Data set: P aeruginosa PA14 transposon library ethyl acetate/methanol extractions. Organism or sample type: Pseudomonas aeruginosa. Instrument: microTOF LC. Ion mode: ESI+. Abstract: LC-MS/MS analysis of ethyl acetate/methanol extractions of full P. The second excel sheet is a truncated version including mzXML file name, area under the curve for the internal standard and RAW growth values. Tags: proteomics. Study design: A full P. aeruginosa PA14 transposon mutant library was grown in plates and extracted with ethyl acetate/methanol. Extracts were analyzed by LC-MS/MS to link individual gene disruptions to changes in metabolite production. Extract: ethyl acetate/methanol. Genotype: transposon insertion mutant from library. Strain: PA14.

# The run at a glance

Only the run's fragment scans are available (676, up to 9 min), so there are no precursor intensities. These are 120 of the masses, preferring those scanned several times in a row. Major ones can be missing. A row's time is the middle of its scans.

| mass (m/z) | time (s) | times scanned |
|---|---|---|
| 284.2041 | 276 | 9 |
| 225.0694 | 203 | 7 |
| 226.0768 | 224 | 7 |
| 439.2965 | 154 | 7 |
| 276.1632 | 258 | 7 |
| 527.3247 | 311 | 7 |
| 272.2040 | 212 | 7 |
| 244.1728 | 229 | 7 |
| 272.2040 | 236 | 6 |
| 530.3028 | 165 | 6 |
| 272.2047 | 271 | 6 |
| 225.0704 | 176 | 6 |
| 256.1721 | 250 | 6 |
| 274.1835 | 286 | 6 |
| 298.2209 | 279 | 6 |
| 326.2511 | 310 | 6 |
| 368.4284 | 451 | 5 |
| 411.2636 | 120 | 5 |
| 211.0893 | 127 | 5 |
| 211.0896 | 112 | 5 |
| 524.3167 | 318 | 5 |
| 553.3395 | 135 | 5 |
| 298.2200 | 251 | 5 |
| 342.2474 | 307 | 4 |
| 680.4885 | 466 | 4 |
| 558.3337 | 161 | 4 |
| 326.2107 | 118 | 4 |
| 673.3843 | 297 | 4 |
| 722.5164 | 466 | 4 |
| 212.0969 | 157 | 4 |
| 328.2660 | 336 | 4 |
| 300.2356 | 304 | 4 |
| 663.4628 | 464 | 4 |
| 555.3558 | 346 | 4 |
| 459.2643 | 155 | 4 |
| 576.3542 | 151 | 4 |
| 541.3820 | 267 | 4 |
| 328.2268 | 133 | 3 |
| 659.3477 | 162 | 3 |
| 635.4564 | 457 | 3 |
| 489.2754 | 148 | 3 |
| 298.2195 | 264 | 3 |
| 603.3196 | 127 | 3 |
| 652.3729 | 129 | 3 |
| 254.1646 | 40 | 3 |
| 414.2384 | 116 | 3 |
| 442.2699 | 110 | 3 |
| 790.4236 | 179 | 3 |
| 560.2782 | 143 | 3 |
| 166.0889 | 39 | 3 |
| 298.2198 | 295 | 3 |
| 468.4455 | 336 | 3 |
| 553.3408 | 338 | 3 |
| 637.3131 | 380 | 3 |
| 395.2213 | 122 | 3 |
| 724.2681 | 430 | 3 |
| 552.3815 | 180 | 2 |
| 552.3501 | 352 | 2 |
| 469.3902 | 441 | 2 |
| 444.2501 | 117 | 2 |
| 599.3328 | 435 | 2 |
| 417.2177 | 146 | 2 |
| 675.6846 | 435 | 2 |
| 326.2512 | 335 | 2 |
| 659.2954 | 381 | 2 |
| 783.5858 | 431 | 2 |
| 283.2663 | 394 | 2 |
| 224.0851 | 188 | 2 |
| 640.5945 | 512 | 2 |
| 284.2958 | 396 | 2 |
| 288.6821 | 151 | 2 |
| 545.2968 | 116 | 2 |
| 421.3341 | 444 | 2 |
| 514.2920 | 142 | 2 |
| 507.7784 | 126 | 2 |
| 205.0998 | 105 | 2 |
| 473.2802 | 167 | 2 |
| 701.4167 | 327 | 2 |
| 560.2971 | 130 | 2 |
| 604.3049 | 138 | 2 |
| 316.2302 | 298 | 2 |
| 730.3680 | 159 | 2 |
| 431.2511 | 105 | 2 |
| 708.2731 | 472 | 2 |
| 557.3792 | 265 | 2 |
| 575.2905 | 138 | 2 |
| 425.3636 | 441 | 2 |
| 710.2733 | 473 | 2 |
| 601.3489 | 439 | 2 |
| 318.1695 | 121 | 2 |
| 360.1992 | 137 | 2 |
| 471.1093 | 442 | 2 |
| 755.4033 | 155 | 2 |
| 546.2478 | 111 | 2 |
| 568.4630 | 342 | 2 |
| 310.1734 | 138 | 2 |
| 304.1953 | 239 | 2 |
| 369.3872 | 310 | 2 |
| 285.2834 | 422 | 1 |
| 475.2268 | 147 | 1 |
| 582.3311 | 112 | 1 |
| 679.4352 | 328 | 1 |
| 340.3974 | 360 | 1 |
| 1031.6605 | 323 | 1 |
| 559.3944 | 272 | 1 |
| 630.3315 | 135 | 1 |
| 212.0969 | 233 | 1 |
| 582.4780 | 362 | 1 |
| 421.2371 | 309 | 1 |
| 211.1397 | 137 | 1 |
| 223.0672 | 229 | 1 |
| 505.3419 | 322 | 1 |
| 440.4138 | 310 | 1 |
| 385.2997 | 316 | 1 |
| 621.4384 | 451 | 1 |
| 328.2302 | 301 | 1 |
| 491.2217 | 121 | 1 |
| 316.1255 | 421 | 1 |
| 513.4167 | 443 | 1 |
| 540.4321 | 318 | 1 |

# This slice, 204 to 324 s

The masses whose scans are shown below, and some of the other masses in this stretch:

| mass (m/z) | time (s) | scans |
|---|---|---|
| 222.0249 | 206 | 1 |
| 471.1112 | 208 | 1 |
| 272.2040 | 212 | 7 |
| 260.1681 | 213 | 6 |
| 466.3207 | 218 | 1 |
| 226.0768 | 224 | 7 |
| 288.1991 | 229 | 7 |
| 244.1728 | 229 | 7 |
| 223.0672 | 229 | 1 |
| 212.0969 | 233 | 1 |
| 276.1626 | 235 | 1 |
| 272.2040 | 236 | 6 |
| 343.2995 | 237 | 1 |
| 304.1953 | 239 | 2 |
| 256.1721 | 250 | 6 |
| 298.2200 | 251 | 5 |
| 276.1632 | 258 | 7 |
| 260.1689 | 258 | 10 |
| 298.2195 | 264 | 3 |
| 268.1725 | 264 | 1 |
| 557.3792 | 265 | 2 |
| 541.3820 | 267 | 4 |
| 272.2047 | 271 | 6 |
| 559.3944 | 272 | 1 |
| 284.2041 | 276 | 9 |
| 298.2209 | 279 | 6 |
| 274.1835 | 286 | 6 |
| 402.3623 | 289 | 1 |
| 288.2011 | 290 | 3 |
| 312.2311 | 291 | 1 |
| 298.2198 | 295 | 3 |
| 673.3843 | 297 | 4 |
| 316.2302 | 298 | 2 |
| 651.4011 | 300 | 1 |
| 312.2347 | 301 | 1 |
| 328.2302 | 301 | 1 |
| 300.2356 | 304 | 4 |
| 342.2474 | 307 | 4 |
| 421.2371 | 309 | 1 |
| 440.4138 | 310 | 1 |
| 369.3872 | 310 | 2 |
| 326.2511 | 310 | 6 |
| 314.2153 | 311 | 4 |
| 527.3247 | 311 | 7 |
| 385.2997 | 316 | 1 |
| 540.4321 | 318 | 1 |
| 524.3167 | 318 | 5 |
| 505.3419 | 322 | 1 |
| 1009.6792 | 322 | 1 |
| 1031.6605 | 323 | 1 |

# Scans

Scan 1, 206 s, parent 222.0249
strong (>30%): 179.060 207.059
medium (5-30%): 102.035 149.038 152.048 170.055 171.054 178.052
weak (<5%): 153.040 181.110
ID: Probably not a sample metabolite as such: calcium adduct ion, CaC9H12NOS+. This scan alone may not settle the call.

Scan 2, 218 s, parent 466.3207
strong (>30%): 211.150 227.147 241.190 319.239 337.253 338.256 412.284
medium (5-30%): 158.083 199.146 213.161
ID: Likely glycocholic acid, CC(CCC(=O)NCC(=O)O)C1CCC2C3C(O)CC4CC(O)CCC4(C)C3CC(O)C12C (C26H43NO6, [M+H]+). Likely class: Steroids and steroid derivatives.
Ranked candidates for C26H43NO6 [M+H]+: glycocholic acid, CC(CCC(=O)NCC(=O)O)C1CCC2C3C(O)CC4CC(O)CCC4(C)C3CC(O)C12C 0.84; other 0.16
Fragment ions: 412.284 = C26H38NO3+ loss of 3 H2O; 337.253 = C24H33O+; 319.239 = C24H31+; 213.161 = C16H21+; 211.150 = C16H19+; 199.146 = C15H19+

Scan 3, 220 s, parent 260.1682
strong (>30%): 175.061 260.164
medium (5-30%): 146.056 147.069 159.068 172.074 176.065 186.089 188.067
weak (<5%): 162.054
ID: Probably not a sample metabolite as such: calcium adduct ion, CaC15H26N+.

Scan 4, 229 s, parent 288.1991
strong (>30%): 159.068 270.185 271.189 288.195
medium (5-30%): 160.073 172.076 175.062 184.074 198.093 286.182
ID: Ion formula probably C18H26NO2+. This scan alone may not settle the call.
Fragment ions: 288.195 = C18H26NO2+ (precursor); 270.185 = C18H24NO+ loss of H2O; 172.076 = C11H10NO+ loss of C7H16O

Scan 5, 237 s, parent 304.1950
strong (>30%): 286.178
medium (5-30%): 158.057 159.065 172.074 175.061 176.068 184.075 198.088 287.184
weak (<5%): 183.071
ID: Ion formula probably C18H26NO3+.
Fragment ions: 286.178 = C18H24NO2+ loss of H2O; 172.074 = C11H10NO+ loss of C7H16O2

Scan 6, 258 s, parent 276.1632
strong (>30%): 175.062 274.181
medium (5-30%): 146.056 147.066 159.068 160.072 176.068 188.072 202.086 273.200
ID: Likely formula C16H21NO3 ([M+H]+, ion C16H22NO3+). Likely class: Quinolines and derivatives.
Ranked candidates: 2-heptyl-1,3-dihydroxyquinolin-4-one, CCCCCCCc1c(O)c(=O)c2ccccc2n1O as [M+H]+ 0.14; 1-hydroxy-2-(7-hydroxyheptyl)quinolin-1-ium-4-ol, OCCCCCCCc1cc(O)c2ccccc2[n+]1O as [M+H]+ 0.11; 3-hydroxy-2-(7-hydroxyheptyl)-1H-quinolin-4-one, OCCCCCCCc1nc2ccccc2c(O)c1O as [M+H]+ (in silico) 0.11; other 0.64
Fragment ions: 202.086 = C12H12NO2+ loss of C4H10O; 188.072 = C11H10NO2+ loss of C5H12O

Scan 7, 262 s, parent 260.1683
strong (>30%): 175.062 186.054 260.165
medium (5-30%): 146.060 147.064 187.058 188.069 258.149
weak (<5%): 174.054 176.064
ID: Likely formula C16H21NO2 ([M+H]+, ion C16H22NO2+).

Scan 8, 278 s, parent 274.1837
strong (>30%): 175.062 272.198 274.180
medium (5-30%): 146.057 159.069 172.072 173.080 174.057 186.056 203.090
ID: Ion formula probably C17H24NO2+. This scan alone may not settle the call.

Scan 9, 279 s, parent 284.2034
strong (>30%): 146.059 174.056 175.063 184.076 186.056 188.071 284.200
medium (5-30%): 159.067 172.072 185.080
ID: Probably not a sample metabolite as such: calcium adduct ion, CaC13H30N3O+.

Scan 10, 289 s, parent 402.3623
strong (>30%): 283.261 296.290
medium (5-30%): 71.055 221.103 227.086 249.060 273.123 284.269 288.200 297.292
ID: Tentatively 2-hexadecanoyloxyethyl-bis(2-hydroxyethyl)-methylazanium, CCCCCCCCCCCCCCCC(=O)OCC[N+](C)(CCO)CCO or a related isomer (C23H48NO4, [M]+). This scan alone may not settle the call.
Fragment ions: 283.261 = C18H35O2+ loss of C5H13NO2

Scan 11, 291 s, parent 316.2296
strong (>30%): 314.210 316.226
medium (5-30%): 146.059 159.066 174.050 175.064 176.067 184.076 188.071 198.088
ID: Probably not a sample metabolite as such: calcium adduct ion, CaC17H35NNa+.

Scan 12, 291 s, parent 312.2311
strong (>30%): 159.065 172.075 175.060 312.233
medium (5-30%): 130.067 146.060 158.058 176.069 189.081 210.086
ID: Ion formula probably C21H30NO+. This scan alone may not settle the call. Some main peaks are unassigned, so the spectrum may be mixed.

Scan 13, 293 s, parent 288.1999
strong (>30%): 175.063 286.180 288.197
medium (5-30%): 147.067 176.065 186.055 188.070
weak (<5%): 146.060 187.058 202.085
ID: Probably not a sample metabolite as such: calcium adduct ion, CaC17H30N+.

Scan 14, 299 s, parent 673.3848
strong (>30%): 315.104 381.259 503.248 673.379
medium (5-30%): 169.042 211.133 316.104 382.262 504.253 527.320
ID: Tentatively Rha-Rha-C10-C10, CCCCCCCC(CC(=O)O)OC(=O)CC(CCCCCCC)OC1OC(C)C(O)C(O)C1OC1OC(C)C(O)C(O)C1O or a related isomer (C32H58O13, [M+Na]+). Likely class: Fatty Acyls.

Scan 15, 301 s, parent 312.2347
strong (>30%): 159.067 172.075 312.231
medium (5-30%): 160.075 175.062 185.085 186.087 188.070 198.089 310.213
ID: Ion formula probably C21H30NO+. This scan alone may not settle the call.
Fragment ions: 312.231 = C21H30NO+ (precursor); 198.089 = C13H12NO+ loss of C8H18; 172.075 = C11H10NO+ loss of C10H20; 160.075 = C10H10NO+ loss of C11H20

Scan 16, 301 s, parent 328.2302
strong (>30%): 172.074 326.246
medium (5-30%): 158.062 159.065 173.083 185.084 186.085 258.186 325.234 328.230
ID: Likely formula C21H29NO2 ([M+H]+, ion C21H30NO2+). Some main peaks are unassigned, so the spectrum may be mixed.

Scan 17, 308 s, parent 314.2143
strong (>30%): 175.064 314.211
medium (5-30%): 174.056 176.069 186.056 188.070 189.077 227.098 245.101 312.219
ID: Ion formula probably C20H28NO2+.
Ranked candidates for C20H27NO2 [M+H]+: 1-hydroxy-2-[(Z)-undec-4-enyl]quinolin-4-one, CCCCCCC=CCCCc1cc(=O)c2ccccc2n1O 0.34; 1-methoxy-3-methyl-2-[(E)-non-2-enyl]quinolin-4-one, CCCCCCC=CCc1c(C)c(=O)c2ccccc2n1OC 0.04; other 0.62
Fragment ions: 314.211 = C20H28NO2+ (precursor); 188.070 = C11H10NO2+ loss of C9H18; 186.056 = C11H8NO2+ loss of C9H20; 174.056 = C10H8NO2+ loss of C10H20

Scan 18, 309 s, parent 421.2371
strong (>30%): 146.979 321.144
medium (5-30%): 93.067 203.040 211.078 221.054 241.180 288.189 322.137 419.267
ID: Likely Tri(butoxyethyl)phosphate, CCCCOCCOP(=O)(OCCOCCCC)OCCOCCCC or a close isomer (C18H39O7P, [M+Na]+). This scan alone may not settle the call.
Ranked candidates for C18H39O7P [M+Na]+: Tri(butoxyethyl)phosphate, CCCCOCCOP(=O)(OCCOCCCC)OCCOCCCC 0.44; other 0.56
Fragment ions: 321.144 = C12H27NaO6P+ loss of C6H12O

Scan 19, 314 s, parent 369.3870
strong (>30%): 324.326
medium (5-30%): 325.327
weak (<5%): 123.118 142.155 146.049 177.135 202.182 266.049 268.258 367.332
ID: Tentatively Stearamidopropyl dimethylamine, CCCCCCCCCCCCCCCCCC(=O)NCCCN(C)C or a related isomer (C23H48N2O, [M+H]+). This scan alone may not settle the call.
Fragment ions: 324.326 = C21H42NO+ loss of C2H7N

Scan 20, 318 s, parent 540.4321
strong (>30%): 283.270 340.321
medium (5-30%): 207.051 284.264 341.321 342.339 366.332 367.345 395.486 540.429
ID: Likely formula C31H57NO6 ([M+H]+, ion C31H58NO6+). Likely class: Fatty Acyls. This scan alone may not settle the call.
Ranked candidates for C31H57NO6 [M+H]+: CCCCCCCCCCCCCCCC(=O)OCCN1C(C)(C)CC(OC(=O)CCC(=O)O)CC1(C)C (in silico) 0.18; other 0.82
Fragment ions: 540.429 = C31H58NO6+ (precursor); 342.339 = C21H44NO2+ loss of C10H14O4; 340.321 = C21H42NO2+

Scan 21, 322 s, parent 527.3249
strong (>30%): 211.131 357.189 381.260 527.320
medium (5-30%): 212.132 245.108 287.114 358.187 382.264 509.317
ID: Tentatively Rha-C10-C10, CCCCCCCC(CC(=O)O)OC(=O)CC(CCCCCCC)OC1OC(C)C(O)C(O)C1O or a related isomer (C26H48O9, [M+Na]+). This scan alone may not settle the call.
Fragment ions: 527.320 = C26H48NaO9+ (precursor); 381.260 = C20H38NaO5+ loss of C6H10O4; 287.114 = C13H19O7+

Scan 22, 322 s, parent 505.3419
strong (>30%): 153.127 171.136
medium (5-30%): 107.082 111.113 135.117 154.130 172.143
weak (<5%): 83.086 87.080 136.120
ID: Likely Rha-C10-C10, CCCCCCCC(CC(=O)O)OC(=O)CC(CCCCCCC)OC1OC(C)C(O)C(O)C1O or a close isomer (C26H48O9, [M+H]+). Likely class: Fatty Acyls.
Fragment ions: 171.136 = C10H19O2+; 153.127 = C10H17O+; 135.117 = C10H15+

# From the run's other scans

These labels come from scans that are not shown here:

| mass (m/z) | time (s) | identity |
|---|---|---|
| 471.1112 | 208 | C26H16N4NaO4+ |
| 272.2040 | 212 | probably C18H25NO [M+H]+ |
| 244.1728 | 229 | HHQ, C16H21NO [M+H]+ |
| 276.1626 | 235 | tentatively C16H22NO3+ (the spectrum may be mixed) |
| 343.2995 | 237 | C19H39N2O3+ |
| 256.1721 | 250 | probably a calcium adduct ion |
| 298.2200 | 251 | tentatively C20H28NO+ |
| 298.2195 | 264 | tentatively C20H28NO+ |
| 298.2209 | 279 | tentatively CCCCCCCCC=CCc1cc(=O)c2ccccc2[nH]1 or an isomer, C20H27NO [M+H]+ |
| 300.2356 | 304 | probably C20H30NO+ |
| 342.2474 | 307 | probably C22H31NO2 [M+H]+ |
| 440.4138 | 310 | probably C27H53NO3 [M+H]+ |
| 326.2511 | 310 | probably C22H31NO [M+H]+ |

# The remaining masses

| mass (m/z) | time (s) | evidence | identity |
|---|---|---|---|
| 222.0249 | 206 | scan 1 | probably a calcium adduct ion |
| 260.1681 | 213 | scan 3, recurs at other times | probably a calcium adduct ion (perhaps background, or a peak's tail) |
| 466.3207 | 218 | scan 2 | likely glycocholic acid, C26H43NO6 [M+H]+ |
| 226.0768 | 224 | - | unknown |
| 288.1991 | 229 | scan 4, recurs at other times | tentatively C18H26NO2+ (perhaps background, or a peak's tail) |
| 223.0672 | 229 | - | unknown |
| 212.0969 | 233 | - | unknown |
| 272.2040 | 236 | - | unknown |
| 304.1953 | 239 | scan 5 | tentatively C18H26NO3+ |
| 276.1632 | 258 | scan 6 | probably C16H21NO3 [M+H]+ |
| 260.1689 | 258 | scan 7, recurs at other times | probably C16H21NO2 [M+H]+ (perhaps background, or a peak's tail) |
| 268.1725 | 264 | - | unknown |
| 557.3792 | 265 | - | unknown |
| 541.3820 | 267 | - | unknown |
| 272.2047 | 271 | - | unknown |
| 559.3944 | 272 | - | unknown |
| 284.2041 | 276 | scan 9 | probably a calcium adduct ion |
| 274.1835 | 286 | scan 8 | tentatively C17H24NO2+ |
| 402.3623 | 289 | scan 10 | tentatively 2-hexadecanoyloxyethyl-bis(2-hydroxyethyl)-methylazanium or an isomer, C23H48NO4 [M]+, usually a lab contaminant |
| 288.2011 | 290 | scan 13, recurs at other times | probably a calcium adduct ion (perhaps background, or a peak's tail) |
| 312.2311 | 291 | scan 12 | tentatively C21H30NO+ (the spectrum may be mixed) |
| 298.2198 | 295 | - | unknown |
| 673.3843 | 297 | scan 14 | tentatively Rha-Rha-C10-C10 or an isomer, C32H58O13 [M+Na]+ |
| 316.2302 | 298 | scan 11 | probably a calcium adduct ion |
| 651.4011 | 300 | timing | probably [M+H]+ of the molecule that gives 673.3843 (tentatively Rha-Rha-C10-C10 or an isomer) |
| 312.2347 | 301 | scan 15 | tentatively C21H30NO+ |
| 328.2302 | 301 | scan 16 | probably C21H29NO2 [M+H]+ (the spectrum may be mixed) |
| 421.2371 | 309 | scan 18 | likely Tri(butoxyethyl)phosphate or an isomer, C18H39O7P [M+Na]+, usually a lab contaminant |
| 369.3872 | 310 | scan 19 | tentatively Stearamidopropyl dimethylamine or an isomer, C23H48N2O [M+H]+, usually a lab contaminant |
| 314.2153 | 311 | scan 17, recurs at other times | tentatively C20H28NO2+ (perhaps background, or a peak's tail) |
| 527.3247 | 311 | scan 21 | tentatively Rha-C10-C10 or an isomer, C26H48O9 [M+Na]+ |
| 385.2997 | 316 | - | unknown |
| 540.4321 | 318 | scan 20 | probably C31H57NO6 [M+H]+ |
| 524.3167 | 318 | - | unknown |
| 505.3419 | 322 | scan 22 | likely Rha-C10-C10 or an isomer, C26H48O9 [M+H]+ |
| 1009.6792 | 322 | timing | probably [2M+H]+ of the molecule that gives 505.3419 (likely Rha-C10-C10 or an isomer) |
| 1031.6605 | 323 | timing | probably [2M+Na]+ of the molecule that gives 505.3419 (likely Rha-C10-C10 or an isomer) |

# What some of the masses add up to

- At 297 s, 2 masses probably come from one molecule, tentatively Rha-Rha-C10-C10 or an isomer (C32H58O13): 673.3843 [M+Na]+ and 651.4011 [M+H]+.
- At 322 s, 3 masses probably come from one molecule, likely Rha-C10-C10 or an isomer (C26H48O9): 505.3419 [M+H]+, 1009.6792 [2M+H]+ and 1031.6605 [2M+Na]+.